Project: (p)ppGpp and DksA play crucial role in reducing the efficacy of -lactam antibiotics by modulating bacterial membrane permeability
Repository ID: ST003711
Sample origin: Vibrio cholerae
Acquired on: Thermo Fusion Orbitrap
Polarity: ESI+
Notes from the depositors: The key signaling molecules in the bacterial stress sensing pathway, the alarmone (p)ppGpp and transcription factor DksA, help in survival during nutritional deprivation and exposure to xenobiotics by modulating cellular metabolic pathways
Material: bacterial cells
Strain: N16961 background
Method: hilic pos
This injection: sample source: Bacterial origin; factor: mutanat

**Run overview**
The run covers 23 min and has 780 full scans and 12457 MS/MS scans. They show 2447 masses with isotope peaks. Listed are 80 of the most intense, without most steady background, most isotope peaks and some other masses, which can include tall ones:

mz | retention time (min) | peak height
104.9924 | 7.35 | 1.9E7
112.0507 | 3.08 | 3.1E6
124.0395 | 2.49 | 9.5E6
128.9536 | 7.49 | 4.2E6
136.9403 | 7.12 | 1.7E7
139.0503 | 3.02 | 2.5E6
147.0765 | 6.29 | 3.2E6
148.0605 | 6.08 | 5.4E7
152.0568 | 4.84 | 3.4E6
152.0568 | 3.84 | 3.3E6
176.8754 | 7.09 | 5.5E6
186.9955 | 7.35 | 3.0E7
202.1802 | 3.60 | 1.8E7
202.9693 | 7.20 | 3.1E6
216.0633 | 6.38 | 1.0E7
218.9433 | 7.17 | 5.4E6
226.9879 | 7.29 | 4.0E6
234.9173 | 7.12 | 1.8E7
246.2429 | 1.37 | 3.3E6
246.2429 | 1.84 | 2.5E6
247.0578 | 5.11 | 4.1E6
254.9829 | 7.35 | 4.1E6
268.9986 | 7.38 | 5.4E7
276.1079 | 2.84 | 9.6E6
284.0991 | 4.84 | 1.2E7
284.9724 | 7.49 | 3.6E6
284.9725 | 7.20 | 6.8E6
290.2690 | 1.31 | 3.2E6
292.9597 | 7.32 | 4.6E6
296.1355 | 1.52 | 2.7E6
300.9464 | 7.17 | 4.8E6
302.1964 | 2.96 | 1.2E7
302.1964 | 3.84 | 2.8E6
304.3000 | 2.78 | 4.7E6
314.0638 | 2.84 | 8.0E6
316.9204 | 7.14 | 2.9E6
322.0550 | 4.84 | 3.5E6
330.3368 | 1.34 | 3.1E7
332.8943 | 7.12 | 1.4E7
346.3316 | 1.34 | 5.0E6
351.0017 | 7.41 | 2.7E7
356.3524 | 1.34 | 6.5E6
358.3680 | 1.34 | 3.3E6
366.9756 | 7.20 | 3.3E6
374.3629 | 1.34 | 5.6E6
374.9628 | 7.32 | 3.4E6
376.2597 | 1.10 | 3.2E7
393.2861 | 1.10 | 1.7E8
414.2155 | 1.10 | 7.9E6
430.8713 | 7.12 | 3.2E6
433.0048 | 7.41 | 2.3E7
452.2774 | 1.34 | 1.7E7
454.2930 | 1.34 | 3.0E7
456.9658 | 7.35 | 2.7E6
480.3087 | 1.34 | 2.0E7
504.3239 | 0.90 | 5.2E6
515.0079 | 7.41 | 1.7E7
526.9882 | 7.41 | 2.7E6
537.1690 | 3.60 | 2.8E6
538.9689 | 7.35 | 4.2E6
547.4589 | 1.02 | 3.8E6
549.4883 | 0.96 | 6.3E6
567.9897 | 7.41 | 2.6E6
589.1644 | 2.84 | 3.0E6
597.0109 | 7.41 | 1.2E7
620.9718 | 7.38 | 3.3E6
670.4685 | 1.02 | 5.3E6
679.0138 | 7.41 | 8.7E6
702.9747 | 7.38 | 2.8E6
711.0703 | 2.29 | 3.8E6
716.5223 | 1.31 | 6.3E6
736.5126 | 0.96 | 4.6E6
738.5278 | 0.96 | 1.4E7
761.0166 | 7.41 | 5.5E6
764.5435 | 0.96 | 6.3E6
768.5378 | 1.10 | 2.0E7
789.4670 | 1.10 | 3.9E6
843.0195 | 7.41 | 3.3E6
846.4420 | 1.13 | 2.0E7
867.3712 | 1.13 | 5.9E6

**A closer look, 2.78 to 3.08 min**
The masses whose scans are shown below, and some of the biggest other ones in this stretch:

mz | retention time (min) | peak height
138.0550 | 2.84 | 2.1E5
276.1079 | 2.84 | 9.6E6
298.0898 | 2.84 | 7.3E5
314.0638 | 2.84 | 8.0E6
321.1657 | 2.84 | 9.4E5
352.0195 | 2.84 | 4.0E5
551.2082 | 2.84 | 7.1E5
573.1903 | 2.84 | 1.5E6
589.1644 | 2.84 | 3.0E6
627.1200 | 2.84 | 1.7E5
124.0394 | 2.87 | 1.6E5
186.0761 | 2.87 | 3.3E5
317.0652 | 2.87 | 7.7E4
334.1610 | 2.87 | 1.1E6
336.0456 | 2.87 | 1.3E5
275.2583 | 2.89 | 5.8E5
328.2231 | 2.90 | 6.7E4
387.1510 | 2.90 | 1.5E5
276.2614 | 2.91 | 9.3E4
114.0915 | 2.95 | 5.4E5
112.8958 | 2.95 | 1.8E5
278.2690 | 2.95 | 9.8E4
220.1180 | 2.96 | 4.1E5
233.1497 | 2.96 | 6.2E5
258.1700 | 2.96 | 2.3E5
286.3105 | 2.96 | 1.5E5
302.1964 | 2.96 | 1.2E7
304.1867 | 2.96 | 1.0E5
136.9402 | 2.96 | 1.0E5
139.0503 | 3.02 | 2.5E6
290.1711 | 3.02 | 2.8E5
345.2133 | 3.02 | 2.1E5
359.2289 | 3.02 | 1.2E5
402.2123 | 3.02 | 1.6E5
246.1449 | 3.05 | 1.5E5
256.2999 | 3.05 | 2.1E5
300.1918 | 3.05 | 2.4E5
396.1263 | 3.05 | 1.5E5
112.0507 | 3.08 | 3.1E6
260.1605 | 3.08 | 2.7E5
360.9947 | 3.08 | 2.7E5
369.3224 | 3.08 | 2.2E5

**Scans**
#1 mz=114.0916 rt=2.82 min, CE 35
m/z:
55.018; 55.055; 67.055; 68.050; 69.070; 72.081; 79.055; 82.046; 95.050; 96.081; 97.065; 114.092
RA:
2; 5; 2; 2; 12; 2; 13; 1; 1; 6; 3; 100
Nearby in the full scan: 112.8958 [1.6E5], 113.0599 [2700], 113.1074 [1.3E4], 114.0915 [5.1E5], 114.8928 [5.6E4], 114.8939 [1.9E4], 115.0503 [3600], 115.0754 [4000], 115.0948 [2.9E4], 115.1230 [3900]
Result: Composition C6H12NO+; not identified further. Estimated probability 1.00.
Peak formulas, by exact mass: 114.092 C6H12NO+ precursor; 97.065 C6H9O+ (NH3 lost); 96.081 C6H10N+ (H2O lost); 79.055 C6H7+ (H2O + NH3 lost); 72.081 C4H10N+ (C2H2O lost); 69.070 C5H9+ (CH3NO lost); 68.050 C4H6N+ (C2H6O lost); 67.055 C5H7+ (CH5NO lost); 55.055 C4H7+ (C2H5NO lost); 55.018 C3H3O+ (C3H9N lost)

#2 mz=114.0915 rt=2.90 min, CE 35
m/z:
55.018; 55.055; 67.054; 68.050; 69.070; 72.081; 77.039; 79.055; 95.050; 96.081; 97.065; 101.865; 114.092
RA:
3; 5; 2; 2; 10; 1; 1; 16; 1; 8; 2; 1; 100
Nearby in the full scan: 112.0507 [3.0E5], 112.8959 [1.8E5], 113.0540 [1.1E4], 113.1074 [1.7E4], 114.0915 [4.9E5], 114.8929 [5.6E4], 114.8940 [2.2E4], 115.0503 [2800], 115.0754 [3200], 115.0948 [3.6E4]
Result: Composition C6H12NO+; not identified further. Estimated probability 1.00.
Peak formulas, by exact mass: 114.092 C6H12NO+ precursor; 97.065 C6H9O+ (NH3 lost); 96.081 C6H10N+ (H2O lost); 79.055 C6H7+ (H2O + NH3 lost); 72.081 C4H10N+ (C2H2O lost); 69.070 C5H9+ (CH3NO lost); 68.050 C4H6N+ (C2H6O lost); 67.054 C5H7+ (CH5NO lost); 55.055 C4H7+ (C2H5NO lost); 55.018 C3H3O+ (C3H9N lost)

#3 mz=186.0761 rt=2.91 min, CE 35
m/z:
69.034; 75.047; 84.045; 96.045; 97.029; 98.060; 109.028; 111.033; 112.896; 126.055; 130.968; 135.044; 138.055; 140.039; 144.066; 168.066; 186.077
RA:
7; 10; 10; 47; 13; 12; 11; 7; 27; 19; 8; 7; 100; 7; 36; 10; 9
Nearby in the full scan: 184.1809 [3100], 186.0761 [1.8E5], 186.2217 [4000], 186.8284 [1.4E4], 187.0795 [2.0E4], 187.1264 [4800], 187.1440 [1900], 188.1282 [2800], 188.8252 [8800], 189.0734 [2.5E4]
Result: Composition C8H12NO4+; not identified further. Estimated probability 1.00. Class: Organooxygen compounds.
Peak formulas, by exact mass: 186.077 C8H12NO4+ precursor; 168.066 C8H10NO3+ (H2O lost); 144.066 C6H10NO3+ (C2H2O lost); 138.055 C7H8NO2+ (CH4O2 lost); 126.055 C6H8NO2+ (C2H4O2 lost); 109.028 C6H5O2+ (C2H7NO2 lost); 98.060 C5H8NO+ (C3H4O3 lost); 97.029 C5H5O2+ (C3H7NO2 lost); 96.045 C5H6NO+ (C3H6O3 lost); 84.045 C4H6NO+ (C4H6O3 lost); 69.034 C4H5O+ (C4H7NO3 lost)

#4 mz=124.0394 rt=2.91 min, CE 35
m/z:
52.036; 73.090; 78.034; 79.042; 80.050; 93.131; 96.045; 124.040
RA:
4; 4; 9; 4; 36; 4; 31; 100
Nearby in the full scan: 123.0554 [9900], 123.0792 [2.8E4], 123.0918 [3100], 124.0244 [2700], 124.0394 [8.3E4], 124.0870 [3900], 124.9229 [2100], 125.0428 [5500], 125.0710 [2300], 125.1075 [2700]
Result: Composition C6H6NO2+; not identified further. Estimated probability 1.00. Class: Pyridines and derivatives.
Peak formulas, by exact mass: 124.040 C6H6NO2+ precursor; 96.045 C5H6NO+ (CO lost); 80.050 C5H6N+ (CO2 lost); 79.042 C5H5N+•; 78.034 C5H4N+ (CH2O2 lost)

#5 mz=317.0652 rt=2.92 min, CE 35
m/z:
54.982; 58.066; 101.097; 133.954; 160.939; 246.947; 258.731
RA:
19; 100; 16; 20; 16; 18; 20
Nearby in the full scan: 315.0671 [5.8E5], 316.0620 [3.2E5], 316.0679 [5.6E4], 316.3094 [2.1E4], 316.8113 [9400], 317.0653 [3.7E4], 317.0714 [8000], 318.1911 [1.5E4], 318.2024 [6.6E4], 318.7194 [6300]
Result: Reads as inorganic or metal-containing ion. Estimated probability 0.65.

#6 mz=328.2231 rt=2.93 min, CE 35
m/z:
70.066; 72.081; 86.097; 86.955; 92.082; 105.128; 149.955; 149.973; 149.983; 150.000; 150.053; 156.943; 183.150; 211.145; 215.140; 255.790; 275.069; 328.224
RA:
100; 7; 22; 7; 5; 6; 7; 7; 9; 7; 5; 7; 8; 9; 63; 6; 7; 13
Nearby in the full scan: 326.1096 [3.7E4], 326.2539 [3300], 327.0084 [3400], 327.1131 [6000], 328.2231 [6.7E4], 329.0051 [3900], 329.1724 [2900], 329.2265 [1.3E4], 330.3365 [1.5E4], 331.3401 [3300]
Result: Likely formula C16H29N3O4 ([M+H]+, ion C16H30N3O4+). Estimated probability 0.96.
Candidates for C16H29N3O4 [M+H]+, with the chance of each: Ile-Pro-Val, CCC(C)C(N)C(=O)N1CCCC1C(=O)NC(C(=O)O)C(C)C (13%); none of these (87%)
Peak formulas, by exact mass: 328.224 C16H30N3O4+ precursor; 215.140 C10H19N2O3+ (C6H11NO lost); 211.145 C11H19N2O2+ (C5H11NO2 lost); 183.150 C10H19N2O+ (C6H11NO3 lost); 86.097 C5H12N+; 72.081 C4H10N+; 70.066 C4H8N+

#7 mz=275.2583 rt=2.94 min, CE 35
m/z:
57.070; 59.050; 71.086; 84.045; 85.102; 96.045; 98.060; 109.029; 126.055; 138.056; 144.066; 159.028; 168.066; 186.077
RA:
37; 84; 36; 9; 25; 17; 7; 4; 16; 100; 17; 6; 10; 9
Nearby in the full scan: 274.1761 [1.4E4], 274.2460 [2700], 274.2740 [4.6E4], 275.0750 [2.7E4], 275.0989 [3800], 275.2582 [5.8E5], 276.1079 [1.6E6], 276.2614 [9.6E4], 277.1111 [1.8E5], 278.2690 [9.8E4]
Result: Likely formula C16H34O3 ([M+H]+, ion C16H35O3+). Estimated probability 0.72.
Candidates for C16H34O3 [M+H]+, with the chance of each: 1-(1-decoxypropan-2-yloxy)propan-2-ol, CCCCCCCCCCOCC(C)OCC(C)O (34%); 2-(2-decoxypropoxy)propan-1-ol, CCCCCCCCCCOC(C)COC(C)CO (6%); none of these (60%)
Peak formulas, by exact mass: 85.102 C6H13+ (C10H22O3 lost); 71.086 C5H11+; 59.050 C3H7O+; 57.070 C4H9+

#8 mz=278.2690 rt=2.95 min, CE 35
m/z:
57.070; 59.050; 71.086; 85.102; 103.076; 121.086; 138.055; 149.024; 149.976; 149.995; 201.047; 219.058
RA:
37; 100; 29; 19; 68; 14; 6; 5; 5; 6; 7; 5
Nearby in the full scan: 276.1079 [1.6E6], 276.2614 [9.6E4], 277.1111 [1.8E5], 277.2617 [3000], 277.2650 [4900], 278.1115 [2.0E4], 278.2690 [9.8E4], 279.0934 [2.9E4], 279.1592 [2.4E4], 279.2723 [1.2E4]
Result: Tentatively 1-[2-(2-methoxyethoxy)ethoxy]decane, CCCCCCCCCCOCCOCCOC or a related isomer (C15H32O3, [M+NH4]+). Estimated probability 0.51. Class: Organooxygen compounds.
Peak formulas, by exact mass: 121.086 C5H13O3+ (C10H23N lost); 103.076 C5H11O2+; 85.102 C6H13+; 71.086 C5H11+; 59.050 C3H7O+; 57.070 C4H9+

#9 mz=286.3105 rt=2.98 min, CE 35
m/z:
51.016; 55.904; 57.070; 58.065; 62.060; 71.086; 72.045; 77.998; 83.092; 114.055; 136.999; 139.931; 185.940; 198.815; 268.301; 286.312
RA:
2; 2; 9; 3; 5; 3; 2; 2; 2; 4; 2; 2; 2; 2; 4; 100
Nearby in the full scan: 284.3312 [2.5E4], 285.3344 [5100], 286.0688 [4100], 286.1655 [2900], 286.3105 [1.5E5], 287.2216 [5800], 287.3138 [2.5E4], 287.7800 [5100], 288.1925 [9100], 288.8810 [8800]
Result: Composition C18H40NO+; not identified further. Estimated probability 0.98.
Peak formulas, by exact mass: 286.312 C18H40NO+ precursor; 268.301 C18H38N+ (H2O lost); 71.086 C5H11+; 62.060 C2H8NO+; 58.065 C3H8N+; 57.070 C4H9+

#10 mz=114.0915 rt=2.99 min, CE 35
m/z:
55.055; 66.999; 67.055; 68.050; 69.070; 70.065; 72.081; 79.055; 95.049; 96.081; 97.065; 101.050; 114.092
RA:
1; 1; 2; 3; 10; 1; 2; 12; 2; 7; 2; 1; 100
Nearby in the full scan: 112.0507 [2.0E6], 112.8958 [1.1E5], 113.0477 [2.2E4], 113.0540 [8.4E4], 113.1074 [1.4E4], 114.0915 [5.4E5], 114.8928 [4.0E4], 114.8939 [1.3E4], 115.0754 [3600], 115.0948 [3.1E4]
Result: Composition C6H12NO+; not identified further. Estimated probability 1.00.
Peak formulas, by exact mass: 114.092 C6H12NO+ precursor; 97.065 C6H9O+ (NH3 lost); 96.081 C6H10N+ (H2O lost); 79.055 C6H7+ (H2O + NH3 lost); 72.081 C4H10N+ (C2H2O lost); 70.065 C4H8N+ (C2H4O lost); 69.070 C5H9+ (CH3NO lost); 68.050 C4H6N+ (C2H6O lost); 67.055 C5H7+ (CH5NO lost); 55.055 C4H7+ (C2H5NO lost)

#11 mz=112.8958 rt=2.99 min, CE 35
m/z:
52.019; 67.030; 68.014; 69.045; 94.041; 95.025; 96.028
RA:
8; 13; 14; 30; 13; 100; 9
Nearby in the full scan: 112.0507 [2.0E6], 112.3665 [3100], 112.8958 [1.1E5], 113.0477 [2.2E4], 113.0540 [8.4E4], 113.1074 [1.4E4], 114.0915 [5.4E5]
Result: No confident match or formula. The spectrum may be mixed.

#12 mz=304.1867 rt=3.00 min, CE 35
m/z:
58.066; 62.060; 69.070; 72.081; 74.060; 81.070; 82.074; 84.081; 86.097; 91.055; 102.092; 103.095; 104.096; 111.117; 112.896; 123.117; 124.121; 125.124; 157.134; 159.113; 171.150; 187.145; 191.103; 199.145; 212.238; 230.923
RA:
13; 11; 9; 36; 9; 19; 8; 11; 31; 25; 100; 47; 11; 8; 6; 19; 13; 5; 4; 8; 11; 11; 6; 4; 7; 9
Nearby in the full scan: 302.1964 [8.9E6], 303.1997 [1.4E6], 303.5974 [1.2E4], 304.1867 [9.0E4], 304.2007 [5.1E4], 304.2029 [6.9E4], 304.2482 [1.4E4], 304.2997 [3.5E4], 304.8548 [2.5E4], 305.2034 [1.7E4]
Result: No confident match or formula. The spectrum may be mixed.

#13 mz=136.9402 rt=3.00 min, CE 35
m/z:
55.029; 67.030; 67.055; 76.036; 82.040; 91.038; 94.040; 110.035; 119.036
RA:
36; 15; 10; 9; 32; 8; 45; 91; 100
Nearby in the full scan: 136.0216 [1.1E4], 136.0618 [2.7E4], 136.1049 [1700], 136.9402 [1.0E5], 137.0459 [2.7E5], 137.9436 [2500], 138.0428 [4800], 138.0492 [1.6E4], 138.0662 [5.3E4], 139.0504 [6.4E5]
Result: No annotation. The spectrum may be mixed.

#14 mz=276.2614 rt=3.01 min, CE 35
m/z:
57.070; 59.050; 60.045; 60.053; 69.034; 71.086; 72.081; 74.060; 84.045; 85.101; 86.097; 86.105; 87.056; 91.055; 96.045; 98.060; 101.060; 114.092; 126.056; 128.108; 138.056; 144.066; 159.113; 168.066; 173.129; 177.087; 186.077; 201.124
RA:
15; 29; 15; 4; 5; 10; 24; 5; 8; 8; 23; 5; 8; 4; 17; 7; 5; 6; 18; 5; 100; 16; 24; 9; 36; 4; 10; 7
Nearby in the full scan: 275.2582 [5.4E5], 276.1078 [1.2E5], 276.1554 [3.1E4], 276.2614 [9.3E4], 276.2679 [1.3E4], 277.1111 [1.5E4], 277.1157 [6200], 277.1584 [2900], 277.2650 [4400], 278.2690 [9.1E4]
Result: Unassigned. The spectrum may be mixed.

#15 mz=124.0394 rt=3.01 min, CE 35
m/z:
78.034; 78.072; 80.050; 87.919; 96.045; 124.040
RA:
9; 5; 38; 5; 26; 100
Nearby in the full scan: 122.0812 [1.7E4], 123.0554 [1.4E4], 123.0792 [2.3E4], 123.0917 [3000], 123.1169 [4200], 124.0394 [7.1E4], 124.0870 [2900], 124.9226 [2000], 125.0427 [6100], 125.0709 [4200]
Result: Tentatively nicotinic acid, O=C(O)c1cccnc1 or a related isomer (C6H5NO2, [M+H]+). Estimated probability 0.53. Class: Pyridines and derivatives.
Candidates for C6H5NO2 [M+H]+, with the chance of each: nicotinic acid, O=C(O)c1cccnc1 (49%); Isonicotinic acid, O=C(O)c1ccncc1 (19%); none of these (32%)
Peak formulas, by exact mass: 124.040 C6H6NO2+ precursor; 96.045 C5H6NO+ (CO lost); 80.050 C5H6N+ (CO2 lost); 78.034 C5H4N+ (CH2O2 lost)

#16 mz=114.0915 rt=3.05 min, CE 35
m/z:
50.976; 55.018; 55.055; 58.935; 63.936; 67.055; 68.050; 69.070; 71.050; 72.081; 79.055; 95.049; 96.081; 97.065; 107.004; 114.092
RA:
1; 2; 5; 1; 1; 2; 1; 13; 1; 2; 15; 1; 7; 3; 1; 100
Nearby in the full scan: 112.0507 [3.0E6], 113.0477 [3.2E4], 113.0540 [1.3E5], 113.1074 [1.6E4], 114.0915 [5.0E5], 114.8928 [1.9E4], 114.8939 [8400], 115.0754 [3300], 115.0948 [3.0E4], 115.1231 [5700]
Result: Composition C6H12NO+; not identified further. Estimated probability 1.00.
Peak formulas, by exact mass: 114.092 C6H12NO+ precursor; 97.065 C6H9O+ (NH3 lost); 96.081 C6H10N+ (H2O lost); 79.055 C6H7+ (H2O + NH3 lost); 72.081 C4H10N+ (C2H2O lost); 71.050 C4H7O+ (C2H5N lost); 69.070 C5H9+ (CH3NO lost); 68.050 C4H6N+ (C2H6O lost); 67.055 C5H7+ (CH5NO lost); 55.055 C4H7+ (C2H5NO lost); 55.018 C3H3O+ (C3H9N lost)

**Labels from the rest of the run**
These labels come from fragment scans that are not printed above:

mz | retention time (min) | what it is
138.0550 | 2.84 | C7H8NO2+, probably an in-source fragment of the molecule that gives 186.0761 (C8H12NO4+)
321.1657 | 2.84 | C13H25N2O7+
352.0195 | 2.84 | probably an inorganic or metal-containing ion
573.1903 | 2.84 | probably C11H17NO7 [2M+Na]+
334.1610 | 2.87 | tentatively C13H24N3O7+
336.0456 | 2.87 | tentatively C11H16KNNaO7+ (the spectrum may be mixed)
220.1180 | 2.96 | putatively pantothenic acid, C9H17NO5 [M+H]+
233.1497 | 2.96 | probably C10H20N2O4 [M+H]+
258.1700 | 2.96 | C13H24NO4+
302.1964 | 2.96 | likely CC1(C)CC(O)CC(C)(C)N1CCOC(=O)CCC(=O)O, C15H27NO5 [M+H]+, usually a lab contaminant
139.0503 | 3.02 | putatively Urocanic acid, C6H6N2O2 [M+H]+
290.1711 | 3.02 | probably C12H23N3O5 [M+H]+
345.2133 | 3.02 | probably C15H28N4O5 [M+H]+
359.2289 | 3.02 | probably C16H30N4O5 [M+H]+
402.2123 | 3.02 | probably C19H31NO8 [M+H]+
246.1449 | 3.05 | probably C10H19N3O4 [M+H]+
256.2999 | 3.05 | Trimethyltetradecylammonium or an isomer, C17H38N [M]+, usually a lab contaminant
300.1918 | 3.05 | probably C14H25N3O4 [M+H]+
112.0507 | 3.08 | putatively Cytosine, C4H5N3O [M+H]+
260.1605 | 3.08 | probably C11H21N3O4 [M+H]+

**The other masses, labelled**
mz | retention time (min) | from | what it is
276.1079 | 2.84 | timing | probably [M+H]+ of the molecule that gives 573.1903 (C11H17NO7)
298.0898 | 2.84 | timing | probably [M+Na]+ of the molecule that gives 573.1903 (C11H17NO7)
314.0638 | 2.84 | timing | probably [M+K]+ of the molecule that gives 573.1903 (C11H17NO7)
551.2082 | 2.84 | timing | probably [2M+H]+ of the molecule that gives 573.1903 (C11H17NO7)
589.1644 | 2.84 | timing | probably [2M+K]+ of the molecule that gives 573.1903 (C11H17NO7)
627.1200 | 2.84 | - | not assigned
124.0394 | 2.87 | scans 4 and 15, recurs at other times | tentatively nicotinic acid or an isomer, C6H5NO2 [M+H]+ (perhaps background, or a peak's tail)
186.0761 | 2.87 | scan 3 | C8H12NO4+
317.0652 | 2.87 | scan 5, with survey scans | probably an isotope peak of 314.0638
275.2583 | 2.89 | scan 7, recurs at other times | probably C16H34O3 [M+H]+ (perhaps background, or a peak's tail)
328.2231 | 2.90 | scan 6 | probably C16H29N3O4 [M+H]+
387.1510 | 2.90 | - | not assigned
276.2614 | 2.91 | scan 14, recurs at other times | not assigned (perhaps background, or a peak's tail)
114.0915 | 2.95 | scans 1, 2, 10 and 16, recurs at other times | C6H12NO+ (perhaps background, or a peak's tail)
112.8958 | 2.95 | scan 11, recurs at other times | not assigned (perhaps background, or a peak's tail)
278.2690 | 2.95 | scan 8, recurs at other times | tentatively 1-[2-(2-methoxyethoxy)ethoxy]decane or an isomer, C15H32O3 [M+NH4]+, usually a lab contaminant (perhaps background, or a peak's tail)
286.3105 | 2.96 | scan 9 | C18H40NO+
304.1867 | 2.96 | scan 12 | not assigned
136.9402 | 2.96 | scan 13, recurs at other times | not assigned (perhaps background, or a peak's tail)
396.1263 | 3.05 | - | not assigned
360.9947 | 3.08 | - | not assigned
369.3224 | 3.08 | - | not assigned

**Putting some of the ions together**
- At 2.84 min, 6 masses probably come from one molecule, C11H17NO7: 573.1903 [2M+Na]+, 276.1079 [M+H]+, 298.0898 [M+Na]+, 314.0638 [M+K]+, 551.2082 [2M+H]+ and 589.1644 [2M+K]+.